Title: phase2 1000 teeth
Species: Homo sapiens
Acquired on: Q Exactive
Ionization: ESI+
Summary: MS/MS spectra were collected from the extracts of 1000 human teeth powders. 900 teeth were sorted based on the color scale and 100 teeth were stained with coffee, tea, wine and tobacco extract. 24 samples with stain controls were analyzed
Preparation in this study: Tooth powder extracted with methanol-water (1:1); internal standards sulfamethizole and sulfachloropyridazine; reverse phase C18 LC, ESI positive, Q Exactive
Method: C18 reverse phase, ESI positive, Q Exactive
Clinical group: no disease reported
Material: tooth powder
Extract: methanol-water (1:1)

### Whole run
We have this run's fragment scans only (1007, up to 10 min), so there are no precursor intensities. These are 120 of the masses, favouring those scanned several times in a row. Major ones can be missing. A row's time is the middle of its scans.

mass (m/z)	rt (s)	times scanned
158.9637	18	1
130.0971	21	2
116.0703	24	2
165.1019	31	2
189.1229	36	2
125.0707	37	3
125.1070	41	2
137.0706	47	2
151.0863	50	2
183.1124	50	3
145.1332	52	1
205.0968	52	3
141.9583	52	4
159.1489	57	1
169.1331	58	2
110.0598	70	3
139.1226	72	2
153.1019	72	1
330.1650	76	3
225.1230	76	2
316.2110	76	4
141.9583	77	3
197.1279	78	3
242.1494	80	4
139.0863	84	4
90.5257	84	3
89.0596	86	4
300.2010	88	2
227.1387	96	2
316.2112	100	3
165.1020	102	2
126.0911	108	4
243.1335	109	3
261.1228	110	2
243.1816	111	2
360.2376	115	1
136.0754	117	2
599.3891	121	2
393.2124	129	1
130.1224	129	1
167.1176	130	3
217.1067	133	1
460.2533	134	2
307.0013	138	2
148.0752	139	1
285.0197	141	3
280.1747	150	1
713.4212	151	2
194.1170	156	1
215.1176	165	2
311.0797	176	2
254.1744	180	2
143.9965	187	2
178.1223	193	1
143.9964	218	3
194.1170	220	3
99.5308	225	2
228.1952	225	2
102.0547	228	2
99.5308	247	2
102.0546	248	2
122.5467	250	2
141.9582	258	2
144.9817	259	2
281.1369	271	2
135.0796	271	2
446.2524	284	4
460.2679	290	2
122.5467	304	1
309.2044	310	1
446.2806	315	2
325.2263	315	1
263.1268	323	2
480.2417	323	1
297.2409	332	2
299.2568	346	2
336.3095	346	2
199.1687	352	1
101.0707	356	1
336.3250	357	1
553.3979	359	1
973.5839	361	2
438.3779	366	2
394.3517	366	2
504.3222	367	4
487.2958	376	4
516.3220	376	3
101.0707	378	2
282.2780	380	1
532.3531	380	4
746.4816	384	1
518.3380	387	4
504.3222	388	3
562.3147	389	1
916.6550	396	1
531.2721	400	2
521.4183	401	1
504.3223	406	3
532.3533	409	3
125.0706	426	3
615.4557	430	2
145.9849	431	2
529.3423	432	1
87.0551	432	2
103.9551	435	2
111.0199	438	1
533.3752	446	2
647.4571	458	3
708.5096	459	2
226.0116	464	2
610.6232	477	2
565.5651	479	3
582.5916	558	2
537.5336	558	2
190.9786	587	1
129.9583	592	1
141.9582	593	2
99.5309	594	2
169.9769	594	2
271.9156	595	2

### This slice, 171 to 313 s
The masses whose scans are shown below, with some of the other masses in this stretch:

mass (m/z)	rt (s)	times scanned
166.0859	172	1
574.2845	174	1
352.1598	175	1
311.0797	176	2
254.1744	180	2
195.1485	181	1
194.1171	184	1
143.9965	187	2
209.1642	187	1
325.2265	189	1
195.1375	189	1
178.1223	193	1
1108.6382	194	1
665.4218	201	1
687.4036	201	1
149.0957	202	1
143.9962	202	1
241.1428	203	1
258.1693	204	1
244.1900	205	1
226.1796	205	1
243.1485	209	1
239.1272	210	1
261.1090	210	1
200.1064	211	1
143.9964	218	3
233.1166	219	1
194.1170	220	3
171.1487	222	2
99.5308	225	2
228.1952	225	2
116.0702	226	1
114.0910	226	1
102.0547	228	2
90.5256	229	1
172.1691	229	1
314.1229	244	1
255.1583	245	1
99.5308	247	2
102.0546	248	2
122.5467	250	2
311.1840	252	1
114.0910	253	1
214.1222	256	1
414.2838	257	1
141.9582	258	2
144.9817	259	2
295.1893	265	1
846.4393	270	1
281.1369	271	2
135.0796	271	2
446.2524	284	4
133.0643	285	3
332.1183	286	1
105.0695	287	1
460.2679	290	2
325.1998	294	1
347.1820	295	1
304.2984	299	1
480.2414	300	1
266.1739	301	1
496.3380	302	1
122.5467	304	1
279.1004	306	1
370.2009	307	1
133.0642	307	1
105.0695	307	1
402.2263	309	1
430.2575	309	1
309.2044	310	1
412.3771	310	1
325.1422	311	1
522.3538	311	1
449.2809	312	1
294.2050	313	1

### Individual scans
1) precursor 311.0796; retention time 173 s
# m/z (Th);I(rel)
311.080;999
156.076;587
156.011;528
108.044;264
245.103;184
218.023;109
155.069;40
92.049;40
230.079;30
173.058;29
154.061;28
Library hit: Sulfadimethoxine; C12H14N4O4S; [M+H]+; COc1cc(NS(=O)(=O)c2ccc(N)cc2)nc(OC)n1.
Fragment ions:
92.049 C6H6N+
108.044 C6H6NO+
154.061 C6H8N3O2+
156.011 C6H6NO2S+
156.076 C6H10N3O2+
218.023 C6H8N3O4S+ (C6H7N lost)
245.103 C12H13N4O2+ (H2O2S lost)
311.080 C12H15N4O4S+ precursor

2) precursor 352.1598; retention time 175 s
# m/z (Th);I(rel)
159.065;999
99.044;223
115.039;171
Ion C14H26NO9+, likely [M+NH4]+ of C14H22O9; structure open.
Fragment ions:
99.044 C5H7O2+
115.039 C5H7O3+
159.065 C7H11O4+
Chance of each structure for C14H22O9 [M+NH4]+:
COC(=O)CCC(=O)OCCOCCOC(=O)CCC(=O)OC (in silico): 20%
CC(=O)OC(C)C(=O)OCCOCCOC(=O)C(C)OC(C)=O: 7%
none of these: 73%

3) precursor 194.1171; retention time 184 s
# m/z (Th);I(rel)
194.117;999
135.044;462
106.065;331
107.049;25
Ion C11H16NO2+, likely [M+H]+ of C11H15NO2; structure open.
Fragment ions:
106.065 C7H8N+ (C4H8O2 lost)
107.049 C7H7O+ (C4H9NO lost)
135.044 C8H7O2+ (C3H9N lost)
194.117 C11H16NO2+ precursor

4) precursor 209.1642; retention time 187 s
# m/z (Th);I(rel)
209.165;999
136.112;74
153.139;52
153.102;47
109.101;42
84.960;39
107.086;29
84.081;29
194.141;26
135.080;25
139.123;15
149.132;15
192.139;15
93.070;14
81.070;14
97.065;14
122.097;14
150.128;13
Tentative composition C12H21N2O+.
Fragment ions:
81.070 C6H9+
84.081 C5H10N+
93.070 C7H9+
97.065 C6H9O+
107.086 C8H11+
109.101 C8H13+
122.097 C8H12N+ (C4H9NO lost)
135.080 C9H11O+ (C3H10N2 lost)
136.112 C9H14N+ (C3H7NO lost)
139.123 C8H15N2+ (C4H6O lost)
149.132 C11H17+ (CH4N2O lost)
150.128 C10H16N+ (C2H5NO lost)
153.102 C8H13N2O+ (C4H8 lost)
153.139 C9H17N2+ (C3H4O lost)
192.139 C12H18NO+ (NH3 lost)
194.141 C11H18N2O+•
209.165 C12H21N2O+ precursor

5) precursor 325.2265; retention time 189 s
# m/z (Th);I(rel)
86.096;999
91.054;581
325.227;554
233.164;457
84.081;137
Level 2: Denatonium | C21H29N2O | [M]+ | CC[N+](CC)(CC(=O)Nc1c(C)cccc1C)Cc1ccccc1 Regioisomers cannot be ruled out by MS2.
Fragment ions:
84.081 C5H10N+
86.096 C5H12N+
91.054 C7H7+ benzyl/tropylium
233.164 C14H21N2O+ (C7H8 lost)
325.227 C21H29N2O+ precursor

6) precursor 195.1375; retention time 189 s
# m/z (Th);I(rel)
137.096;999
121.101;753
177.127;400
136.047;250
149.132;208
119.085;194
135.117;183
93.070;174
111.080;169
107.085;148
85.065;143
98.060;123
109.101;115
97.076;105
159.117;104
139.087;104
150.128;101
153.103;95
Ion formula C12H19O2+; adduct and structure open.
Fragment ions:
85.065 C5H9O+
93.070 C7H9+
107.085 C8H11+ (C4H8O2 lost)
109.101 C8H13+ (C4H6O2 lost)
111.080 C7H11O+ (C5H8O lost)
119.085 C9H11+ (C3H8O2 lost)
121.101 C9H13+ (C3H6O2 lost)
135.117 C10H15+ (C2H4O2 lost)
137.096 C9H13O+ (C3H6O lost)
149.132 C11H17+ (CH2O2 lost)
159.117 C12H15+ (2 H2O lost)
177.127 C12H17O+ (H2O lost)

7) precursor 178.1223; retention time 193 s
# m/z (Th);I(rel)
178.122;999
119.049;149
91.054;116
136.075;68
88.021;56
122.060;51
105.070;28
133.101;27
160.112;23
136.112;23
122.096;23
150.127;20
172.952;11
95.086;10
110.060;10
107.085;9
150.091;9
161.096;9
Ion C11H16NO+, likely [M+H]+ of C11H15NO; structure open.
Fragment ions:
91.054 C7H7+ (C4H9NO lost)
95.086 C7H11+ (C4H5NO lost)
105.070 C8H9+ (C3H7NO lost)
107.085 C8H11+ (C3H5NO lost)
110.060 C6H8NO+ (C5H8 lost)
119.049 C8H7O+ (C3H9N lost)
122.060 C7H8NO+ (C4H8 lost)
122.096 C8H12N+ (C3H4O lost)
133.101 C10H13+ (CH3NO lost)
136.075 C8H10NO+ (C3H6 lost)
136.112 C9H14N+ (C2H2O lost)
150.091 C9H12NO+ (C2H4 lost)
150.127 C10H16N+ (CO lost)
160.112 C11H14N+ (H2O lost)
161.096 C11H13O+ (NH3 lost)
178.122 C11H16NO+ precursor

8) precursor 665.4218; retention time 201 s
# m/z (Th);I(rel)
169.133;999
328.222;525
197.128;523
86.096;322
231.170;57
Ion C33H57N6O8+, likely [M+H]+ of C33H56N6O8; structure open. Likely class: Polypeptides.
Fragment ions:
86.096 C5H12N+
169.133 C9H17N2O+
197.128 C10H17N2O2+
231.170 C11H23N2O3+
328.222 C16H30N3O4+

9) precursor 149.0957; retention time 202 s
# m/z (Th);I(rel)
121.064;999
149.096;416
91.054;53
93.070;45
Ion formula C10H13O+; adduct and structure open.
Fragment ions:
91.054 C7H7+ (C3H6O lost)
93.070 C7H9+ (C3H4O lost)
121.064 C8H9O+ (C2H4 lost)
149.096 C10H13O+ precursor

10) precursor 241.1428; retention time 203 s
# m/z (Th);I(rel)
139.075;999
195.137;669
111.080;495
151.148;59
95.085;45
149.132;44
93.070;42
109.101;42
Ion formula C13H21O4+; adduct and structure open.
Fragment ions:
93.070 C7H9+
95.085 C7H11+
109.101 C8H13+
111.080 C7H11O+
139.075 C8H11O2+
149.132 C11H17+ (C2H4O4 lost)
151.148 C11H19+ (C2H2O4 lost)
195.137 C12H19O2+ (CH2O2 lost)

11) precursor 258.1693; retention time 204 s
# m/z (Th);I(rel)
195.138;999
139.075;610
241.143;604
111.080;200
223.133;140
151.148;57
Ion formula C13H24NO4+; adduct and structure open.
Fragment ions:
111.080 C7H11O+
139.075 C8H11O2+
151.148 C11H19+
195.138 C12H19O2+ (CH5NO2 lost)
223.133 C13H19O3+ (H2O + NH3 lost)
241.143 C13H21O4+ (NH3 lost)

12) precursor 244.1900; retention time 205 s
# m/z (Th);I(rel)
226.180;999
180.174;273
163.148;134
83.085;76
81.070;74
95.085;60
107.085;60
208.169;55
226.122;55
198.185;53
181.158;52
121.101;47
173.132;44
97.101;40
Ion C13H26NO3+, likely [M+H]+ of C13H25NO3; structure open.
Fragment ions:
81.070 C6H9+
83.085 C6H11+
95.085 C7H11+
97.101 C7H13+
107.085 C8H11+
121.101 C9H13+
163.148 C12H19+
173.132 C13H17+
180.174 C12H22N+ (CH2O2 + H2O lost)
181.158 C12H21O+ (CH5NO2 lost)
198.185 C12H24NO+ (CH2O2 lost)
208.169 C13H22NO+ (2 H2O lost)
226.180 C13H24NO2+ (H2O lost)
Chance of each structure for C13H25NO3 [M+H]+:
13-amino-13-oxotridecanoic acid, NC(=O)CCCCCCCCCCCC(=O)O (in silico): 21%
none of these: 79%

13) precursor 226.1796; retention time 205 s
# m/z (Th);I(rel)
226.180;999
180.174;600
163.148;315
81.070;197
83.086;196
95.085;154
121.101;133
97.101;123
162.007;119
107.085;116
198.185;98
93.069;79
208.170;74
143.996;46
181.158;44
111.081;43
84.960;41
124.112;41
Comes out with scan 12, and the two masses fit one molecule, C13H25NO3, as [M+H]+ there and [M+H-H2O]+ here. That would make the ion C13H24NO2+.
Fragment ions:
81.070 C6H9+
83.086 C6H11+
93.069 C7H9+
95.085 C7H11+
97.101 C7H13+
107.085 C8H11+
111.081 C7H11O+
121.101 C9H13+
124.112 C8H14N+
163.148 C12H19+ (CH5NO2 lost)
180.174 C12H22N+ (CH2O2 lost)
181.158 C12H21O+ (CH3NO lost)
198.185 C12H24NO+ (CO lost)
208.170 C13H22NO+ (H2O lost)
226.180 C13H24NO2+ precursor

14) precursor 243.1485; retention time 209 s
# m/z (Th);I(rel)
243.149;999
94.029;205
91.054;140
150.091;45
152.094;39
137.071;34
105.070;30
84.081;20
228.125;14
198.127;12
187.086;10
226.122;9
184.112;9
Ion C15H19N2O+, likely [M+H]+ of C15H18N2O; structure open.
Fragment ions:
84.081 C5H10N+
91.054 C7H7+
94.029 C5H4NO+
105.070 C8H9+
137.071 C7H9N2O+
150.091 C9H12NO+ (C6H7N lost)
152.094 C8H12N2O+•
184.112 C13H14N+ (C2H5NO lost)
187.086 C11H11N2O+ (C4H8 lost)
198.127 C14H16N+ (CH3NO lost)
226.122 C15H16NO+ (NH3 lost)
243.149 C15H19N2O+ precursor
Chance of each structure for C15H18N2O [M+H]+:
CC(C)C=C1N=C(CCc2ccccc2)NC1=O (in silico): 13%
none of these: 87%

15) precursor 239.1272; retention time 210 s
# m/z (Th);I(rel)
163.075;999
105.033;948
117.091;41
Ion C13H19O4+, likely [M+H]+ of C13H18O4; structure open. Likely class: Benzene and substituted derivatives.
Fragment ions:
105.033 C7H5O+
117.091 C6H13O2+
163.075 C10H11O2+ (C3H8O2 lost)

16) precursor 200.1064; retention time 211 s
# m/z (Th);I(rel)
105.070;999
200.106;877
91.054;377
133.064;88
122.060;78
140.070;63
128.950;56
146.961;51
Ion formula C13H14NO+; adduct and structure open.
Fragment ions:
91.054 C7H7+
105.070 C8H9+ (C5H5NO lost)
122.060 C7H8NO+ (C6H6 lost)
133.064 C9H9O+ (C4H5N lost)
200.106 C13H14NO+ precursor

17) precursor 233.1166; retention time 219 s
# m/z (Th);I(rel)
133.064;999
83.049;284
Ion formula C14H17O3+; adduct and structure open.
Fragment ions:
83.049 C5H7O+
133.064 C9H9O+

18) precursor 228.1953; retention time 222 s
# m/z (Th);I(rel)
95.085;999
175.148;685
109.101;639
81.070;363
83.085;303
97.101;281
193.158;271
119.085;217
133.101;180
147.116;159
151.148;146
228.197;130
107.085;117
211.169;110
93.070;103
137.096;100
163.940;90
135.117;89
Ion formula C13H26NO2+; adduct and structure open.
Fragment ions:
81.070 C6H9+
83.085 C6H11+
93.070 C7H9+
95.085 C7H11+
97.101 C7H13+
107.085 C8H11+
109.101 C8H13+
119.085 C9H11+
133.101 C10H13+
135.117 C10H15+
147.116 C11H15+
151.148 C11H19+ (C2H7NO2 lost)
175.148 C13H19+ (2 H2O + NH3 lost)
193.158 C13H21O+ (H2O + NH3 lost)
211.169 C13H23O2+ (NH3 lost)
228.197 C13H26NO2+ precursor

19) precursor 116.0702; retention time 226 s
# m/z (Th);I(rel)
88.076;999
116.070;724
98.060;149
Ion formula C5H10NO2+; adduct and structure open.
Fragment ions:
88.076 C4H10NO+ (CO lost)
98.060 C5H8NO+ (H2O lost)
116.070 C5H10NO2+ precursor

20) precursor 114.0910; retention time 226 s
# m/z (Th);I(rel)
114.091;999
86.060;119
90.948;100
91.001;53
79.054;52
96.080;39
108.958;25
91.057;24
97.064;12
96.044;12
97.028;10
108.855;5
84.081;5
Ion formula C6H12NO+; adduct and structure open.
Fragment ions:
79.054 C6H7+ (H2O + NH3 lost)
84.081 C5H10N+ (CH2O lost)
86.060 C4H8NO+ (C2H4 lost)
96.080 C6H10N+ (H2O lost)
97.064 C6H9O+ (NH3 lost)
114.091 C6H12NO+ precursor

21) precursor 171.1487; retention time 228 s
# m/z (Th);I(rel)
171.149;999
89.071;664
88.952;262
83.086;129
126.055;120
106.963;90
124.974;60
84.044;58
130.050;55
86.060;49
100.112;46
Ion C9H19N2O+, likely [M+H]+ of C9H18N2O; structure open.
Fragment ions:
83.086 C6H11+ (C3H8N2O lost)
84.044 C4H6NO+ (C5H13N lost)
86.060 C4H8NO+ (C5H11N lost)
89.071 C3H9N2O+ (C6H10 lost)
100.112 C6H14N+ (C3H5NO lost)
171.149 C9H19N2O+ precursor
Chance of each structure for C9H18N2O [M+H]+:
2-amino-N-cyclohexylpropanamide, CC(N)C(=O)NC1CCCCC1: 14%
1-Cyclohexyl-3-ethylurea, CCNC(=O)NC1CCCCC1: 6%
none of these: 80%

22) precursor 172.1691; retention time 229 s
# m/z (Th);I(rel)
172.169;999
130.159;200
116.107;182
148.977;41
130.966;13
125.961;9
Ion C10H22NO+, likely [M+H]+ of C10H21NO; structure open.
Fragment ions:
116.107 C6H14NO+ (C4H8 lost)
130.159 C8H20N+ (C2H2O lost)
172.169 C10H22NO+ precursor
Chance of each structure for C10H21NO [M+H]+:
N,N-Dibutylacetamide, CCCCN(CCCC)C(C)=O: 17%
none of these: 83%

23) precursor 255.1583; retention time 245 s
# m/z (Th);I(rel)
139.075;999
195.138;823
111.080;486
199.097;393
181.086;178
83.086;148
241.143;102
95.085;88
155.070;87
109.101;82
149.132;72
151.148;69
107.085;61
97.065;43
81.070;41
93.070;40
Ion formula C14H23O4+; adduct and structure open.
Fragment ions:
81.070 C6H9+
83.086 C6H11+
93.070 C7H9+
95.085 C7H11+
97.065 C6H9O+
107.085 C8H11+
109.101 C8H13+
111.080 C7H11O+
139.075 C8H11O2+
149.132 C11H17+
151.148 C11H19+
155.070 C8H11O3+
181.086 C10H13O3+ (C4H10O lost)
195.138 C12H19O2+ (C2H4O2 lost)
199.097 C10H15O4+ (C4H8 lost)
241.143 C13H21O4+ (CH2 lost)

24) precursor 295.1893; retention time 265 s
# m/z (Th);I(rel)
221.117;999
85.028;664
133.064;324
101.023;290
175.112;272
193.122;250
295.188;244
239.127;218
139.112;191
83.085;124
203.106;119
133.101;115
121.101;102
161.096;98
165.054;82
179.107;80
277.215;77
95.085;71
Ion formula C17H27O4+; adduct and structure open.
Fragment ions:
83.085 C6H11+
85.028 C4H5O2+
95.085 C7H11+
101.023 C4H5O3+
121.101 C9H13+
133.064 C9H9O+
133.101 C10H13+
139.112 C9H15O+
161.096 C11H13O+
165.054 C9H9O3+
175.112 C12H15O+
179.107 C11H15O2+
193.122 C12H17O2+
221.117 C13H17O3+ (C4H10O lost)
239.127 C13H19O4+ (C4H8 lost)
295.188 C17H27O4+ precursor

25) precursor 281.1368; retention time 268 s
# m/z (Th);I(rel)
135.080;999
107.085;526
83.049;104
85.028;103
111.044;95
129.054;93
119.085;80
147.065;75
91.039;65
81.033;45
Ion formula C15H21O5+; adduct and structure open.
Fragment ions:
81.033 C5H5O+
83.049 C5H7O+
85.028 C4H5O2+
91.039 C3H7O3+
107.085 C8H11+
111.044 C6H7O2+
119.085 C9H11+
129.054 C6H9O3+
135.080 C9H11O+
147.065 C6H11O4+
Chance of each structure for C15H22O6 [M+H-H2O]+:
Cc1ccc(C2OC(CO)C(O)C(C(O)CO)O2)cc1C: 9%
Cc1ccc(C2OCC(O)C(C(O)C(O)CO)O2)c(C)c1: 5%
none of these: 86%

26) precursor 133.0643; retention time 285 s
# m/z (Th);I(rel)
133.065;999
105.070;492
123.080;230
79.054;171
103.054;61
Ion formula C9H9O+; adduct and structure open.
Fragment ions:
79.054 C6H7+ (C3H2O lost)
103.054 C8H7+ (CH2O lost)
105.070 C8H9+ (CO lost)
133.065 C9H9O+ precursor

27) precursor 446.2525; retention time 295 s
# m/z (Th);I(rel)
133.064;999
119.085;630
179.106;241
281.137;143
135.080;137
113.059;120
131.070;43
Ion C25H36NO6+, likely [M+NH4]+ of C25H32O6; structure open.
Fragment ions:
113.059 C6H9O2+
119.085 C9H11+
131.070 C6H11O3+
133.064 C9H9O+
135.080 C9H11O+
179.106 C11H15O2+
281.137 C15H21O5+
Chance of each structure for C25H32O6 [M+NH4]+:
Cc1ccc(C2OC3COC(c4ccc(C(C)C)cc4)OC3C(C(O)CO)O2)cc1C: 18%
Cc1ccc(C2OCC3OC(c4ccc(C(C)C)cc4)OC(C(O)CO)C3O2)cc1C: 10%
Cc1ccc(C2OC(C(O)CO)C3OC(c4ccc(C)c(C)c4)OC(C)C3O2)cc1C: 5%
none of these: 67%

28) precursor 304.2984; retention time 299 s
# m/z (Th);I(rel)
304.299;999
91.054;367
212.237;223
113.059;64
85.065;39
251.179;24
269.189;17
[M]+ of C21H38N: Benzododecinium, CCCCCCCCCCCC[N+](C)(C)Cc1ccccc1, or an isomer much like it.
Fragment ions:
91.054 C7H7+
212.237 C14H30N+ (C7H8 lost)
304.299 C21H38N+ precursor

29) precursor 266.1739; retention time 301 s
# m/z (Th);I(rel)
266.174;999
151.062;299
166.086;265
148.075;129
Ion C15H24NO3+, likely [M+H]+ of C15H23NO3; structure open.
Fragment ions:
148.075 C9H10NO+
151.062 C8H9NO2+•
166.086 C9H12NO2+
266.174 C15H24NO3+ precursor
Chance of each structure for C15H23NO3 [M+H]+:
2-butoxyethyl 4-(dimethylamino)benzoate, CCCCOCCOC(=O)c1ccc(N(C)C)cc1: 46%
6-hydroxyhexyl 4-(dimethylamino)benzoate, CN(C)c1ccc(C(=O)OCCCCCCO)cc1: 23%
none of these: 31%

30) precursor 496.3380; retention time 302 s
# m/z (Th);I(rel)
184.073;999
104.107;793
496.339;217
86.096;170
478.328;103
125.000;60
[M+H]+ of LPC 16:0, C24H50NO7P (rule-based lipid annotation). Branching and the place of the chain on the backbone are not determined.
Fragment ions:
86.096 C5H12N+
104.107 C5H14NO+
125.000 C2H6O4P+
184.073 C5H15NO4P+
478.328 C24H49NO6P+ (H2O lost)
496.339 C24H51NO7P+ precursor

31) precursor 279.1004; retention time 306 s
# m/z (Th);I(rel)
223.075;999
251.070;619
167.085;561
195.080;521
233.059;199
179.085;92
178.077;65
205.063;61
Ion C18H15O3+, likely [M+H]+ of C18H14O3; structure open.
Fragment ions:
167.085 C13H11+
179.085 C14H11+
195.080 C14H11O+ (C4H4O2 lost)
223.075 C15H11O2+ (C3H4O lost)
233.059 C16H9O2+ (C2H6O lost)
251.070 C16H11O3+ (C2H4 lost)
Chance of each structure for C18H14O3 [M+H]+:
2-ethoxy-3-phenylnaphthalene-1,4-dione, CCOC1=C(c2ccccc2)C(=O)c2ccccc2C1=O: 34%
2-ethoxy-6-phenylnaphthalene-1,4-dione, CCOC1=CC(=O)c2cc(-c3ccccc3)ccc2C1=O: 12%
2-(4-ethoxyphenyl)naphthalene-1,4-dione, CCOc1ccc(C2=CC(=O)c3ccccc3C2=O)cc1: 5%
2-ethoxy-5-phenylnaphthalene-1,4-dione, CCOC1=CC(=O)c2c(cccc2-c2ccccc2)C1=O: 3%
none of these: 46%

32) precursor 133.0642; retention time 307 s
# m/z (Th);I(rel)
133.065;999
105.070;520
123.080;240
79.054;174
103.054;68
Ion formula C9H9O+; adduct and structure open.
Fragment ions:
79.054 C6H7+ (C3H2O lost)
103.054 C8H7+ (CH2O lost)
105.070 C8H9+ (CO lost)
133.065 C9H9O+ precursor

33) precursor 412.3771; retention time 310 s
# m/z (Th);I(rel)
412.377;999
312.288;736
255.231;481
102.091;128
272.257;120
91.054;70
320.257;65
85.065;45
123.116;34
Ion C25H50NO3+, likely [M+H]+ of C25H49NO3; structure open.
Fragment ions:
85.065 C5H9O+
91.054 C7H7+
102.091 C5H12NO+
123.116 C9H15+
255.231 C16H31O2+
272.257 C16H34NO2+
312.288 C19H38NO2+
412.377 C25H50NO3+ precursor
Chance of each structure for C25H49NO3 [M+H]+:
CCCCCCCCCCCCCC(=O)OCCN1C(C)(C)CC(O)CC1(C)C (in silico): 18%
none of these: 82%

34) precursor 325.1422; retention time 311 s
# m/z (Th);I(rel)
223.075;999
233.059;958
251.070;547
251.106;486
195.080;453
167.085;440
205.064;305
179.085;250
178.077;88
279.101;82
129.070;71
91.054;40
Ion formula C20H21O4+; adduct and structure open.
Fragment ions:
91.054 C7H7+
129.070 C10H9+
167.085 C13H11+
179.085 C14H11+
195.080 C14H11O+
205.064 C15H9O+
223.075 C15H11O2+
251.070 C16H11O3+ (C4H10O lost)
251.106 C17H15O2+ (C3H6O2 lost)
279.101 C18H15O3+ (C2H6O lost)

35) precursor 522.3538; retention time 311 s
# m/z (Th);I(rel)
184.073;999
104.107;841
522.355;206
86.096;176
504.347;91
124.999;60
LPC 18:1, C26H52NO7P, [M+H]+; lysophosphatidylcholine by its class-specific fragments. The chain is known only by its carbons and double bonds.
Fragment ions:
86.096 C5H12N+
104.107 C5H14NO+
124.999 C2H6O4P+
184.073 C5H15NO4P+
522.355 C26H53NO7P+ precursor

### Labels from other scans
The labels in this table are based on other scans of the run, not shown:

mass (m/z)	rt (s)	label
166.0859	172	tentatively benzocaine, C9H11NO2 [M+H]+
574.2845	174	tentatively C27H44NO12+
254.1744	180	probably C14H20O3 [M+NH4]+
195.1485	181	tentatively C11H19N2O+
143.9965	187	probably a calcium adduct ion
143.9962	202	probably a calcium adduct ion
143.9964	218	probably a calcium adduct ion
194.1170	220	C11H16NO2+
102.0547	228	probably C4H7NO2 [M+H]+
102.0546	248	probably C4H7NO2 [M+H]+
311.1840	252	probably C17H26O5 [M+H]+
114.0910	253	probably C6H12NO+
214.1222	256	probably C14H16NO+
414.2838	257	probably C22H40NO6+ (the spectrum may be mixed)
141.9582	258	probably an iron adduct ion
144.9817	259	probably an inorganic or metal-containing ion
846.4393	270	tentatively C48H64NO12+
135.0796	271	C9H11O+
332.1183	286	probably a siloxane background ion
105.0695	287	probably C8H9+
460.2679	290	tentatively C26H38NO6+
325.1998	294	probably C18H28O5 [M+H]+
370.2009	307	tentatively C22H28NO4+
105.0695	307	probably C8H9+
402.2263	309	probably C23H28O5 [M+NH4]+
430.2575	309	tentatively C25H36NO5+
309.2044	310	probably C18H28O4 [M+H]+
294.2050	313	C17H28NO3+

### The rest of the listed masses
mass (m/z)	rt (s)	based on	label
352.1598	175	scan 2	probably C14H22O9 [M+NH4]+
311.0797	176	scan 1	putatively Sulfadimethoxine, C12H14N4O4S [M+H]+, often an added standard
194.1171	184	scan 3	probably C11H15NO2 [M+H]+
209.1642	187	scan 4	tentatively C12H21N2O+
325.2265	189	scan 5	putatively Denatonium, C21H29N2O [M]+, usually a lab contaminant
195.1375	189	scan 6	C12H19O2+
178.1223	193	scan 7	probably C11H15NO [M+H]+
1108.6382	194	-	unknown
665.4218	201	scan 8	probably C33H56N6O8 [M+H]+
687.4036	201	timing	probably [M+Na]+ of the molecule that gives 665.4218 (C33H56N6O8)
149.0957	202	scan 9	C10H13O+
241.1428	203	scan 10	C13H21O4+
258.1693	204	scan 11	C13H24NO4+
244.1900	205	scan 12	probably C13H25NO3 [M+H]+
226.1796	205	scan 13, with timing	probably [M+H-H2O]+ of the molecule that gives 244.1900 (C13H25NO3)
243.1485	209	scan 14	probably C15H18N2O [M+H]+
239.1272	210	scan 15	probably C13H18O4 [M+H]+
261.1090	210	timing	probably [M+Na]+ of the molecule that gives 239.1272 (C13H18O4)
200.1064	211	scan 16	C13H14NO+
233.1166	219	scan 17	C14H17O3+
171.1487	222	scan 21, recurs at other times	probably C9H18N2O [M+H]+ (perhaps background, or a peak's tail)
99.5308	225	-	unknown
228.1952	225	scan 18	C13H26NO2+
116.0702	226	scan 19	C5H10NO2+
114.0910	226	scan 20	C6H12NO+
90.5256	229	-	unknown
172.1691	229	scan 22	probably C10H21NO [M+H]+
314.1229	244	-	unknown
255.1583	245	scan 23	C14H23O4+
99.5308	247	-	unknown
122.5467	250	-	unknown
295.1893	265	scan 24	C17H27O4+
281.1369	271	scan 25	C15H21O5+
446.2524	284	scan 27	probably C25H32O6 [M+NH4]+
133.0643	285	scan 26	C9H9O+
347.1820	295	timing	probably [M+Na]+ of the molecule that gives 325.1998 (C18H28O5)
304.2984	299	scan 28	Benzododecinium or an isomer, C21H38N [M]+, usually a lab contaminant
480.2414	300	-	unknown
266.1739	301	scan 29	probably C15H23NO3 [M+H]+
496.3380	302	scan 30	LPC 16:0, C24H50NO7P [M+H]+
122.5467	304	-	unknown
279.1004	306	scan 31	probably C18H14O3 [M+H]+
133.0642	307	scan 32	C9H9O+
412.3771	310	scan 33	probably C25H49NO3 [M+H]+
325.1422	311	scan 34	C20H21O4+
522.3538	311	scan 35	LPC 18:1, C26H52NO7P [M+H]+
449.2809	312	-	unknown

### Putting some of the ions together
- At 201 s, 2 masses probably come from one molecule, C33H56N6O8: 665.4218 [M+H]+ and 687.4036 [M+Na]+.
- At 205 s, 2 masses probably come from one molecule, C13H25NO3: 244.1900 [M+H]+ and 226.1796 [M+H-H2O]+.
- At 210 s, 2 masses probably come from one molecule, C13H18O4: 239.1272 [M+H]+ and 261.1090 [M+Na]+.
- At 294 s, 2 masses probably come from one molecule, C18H28O5: 325.1998 [M+H]+ and 347.1820 [M+Na]+.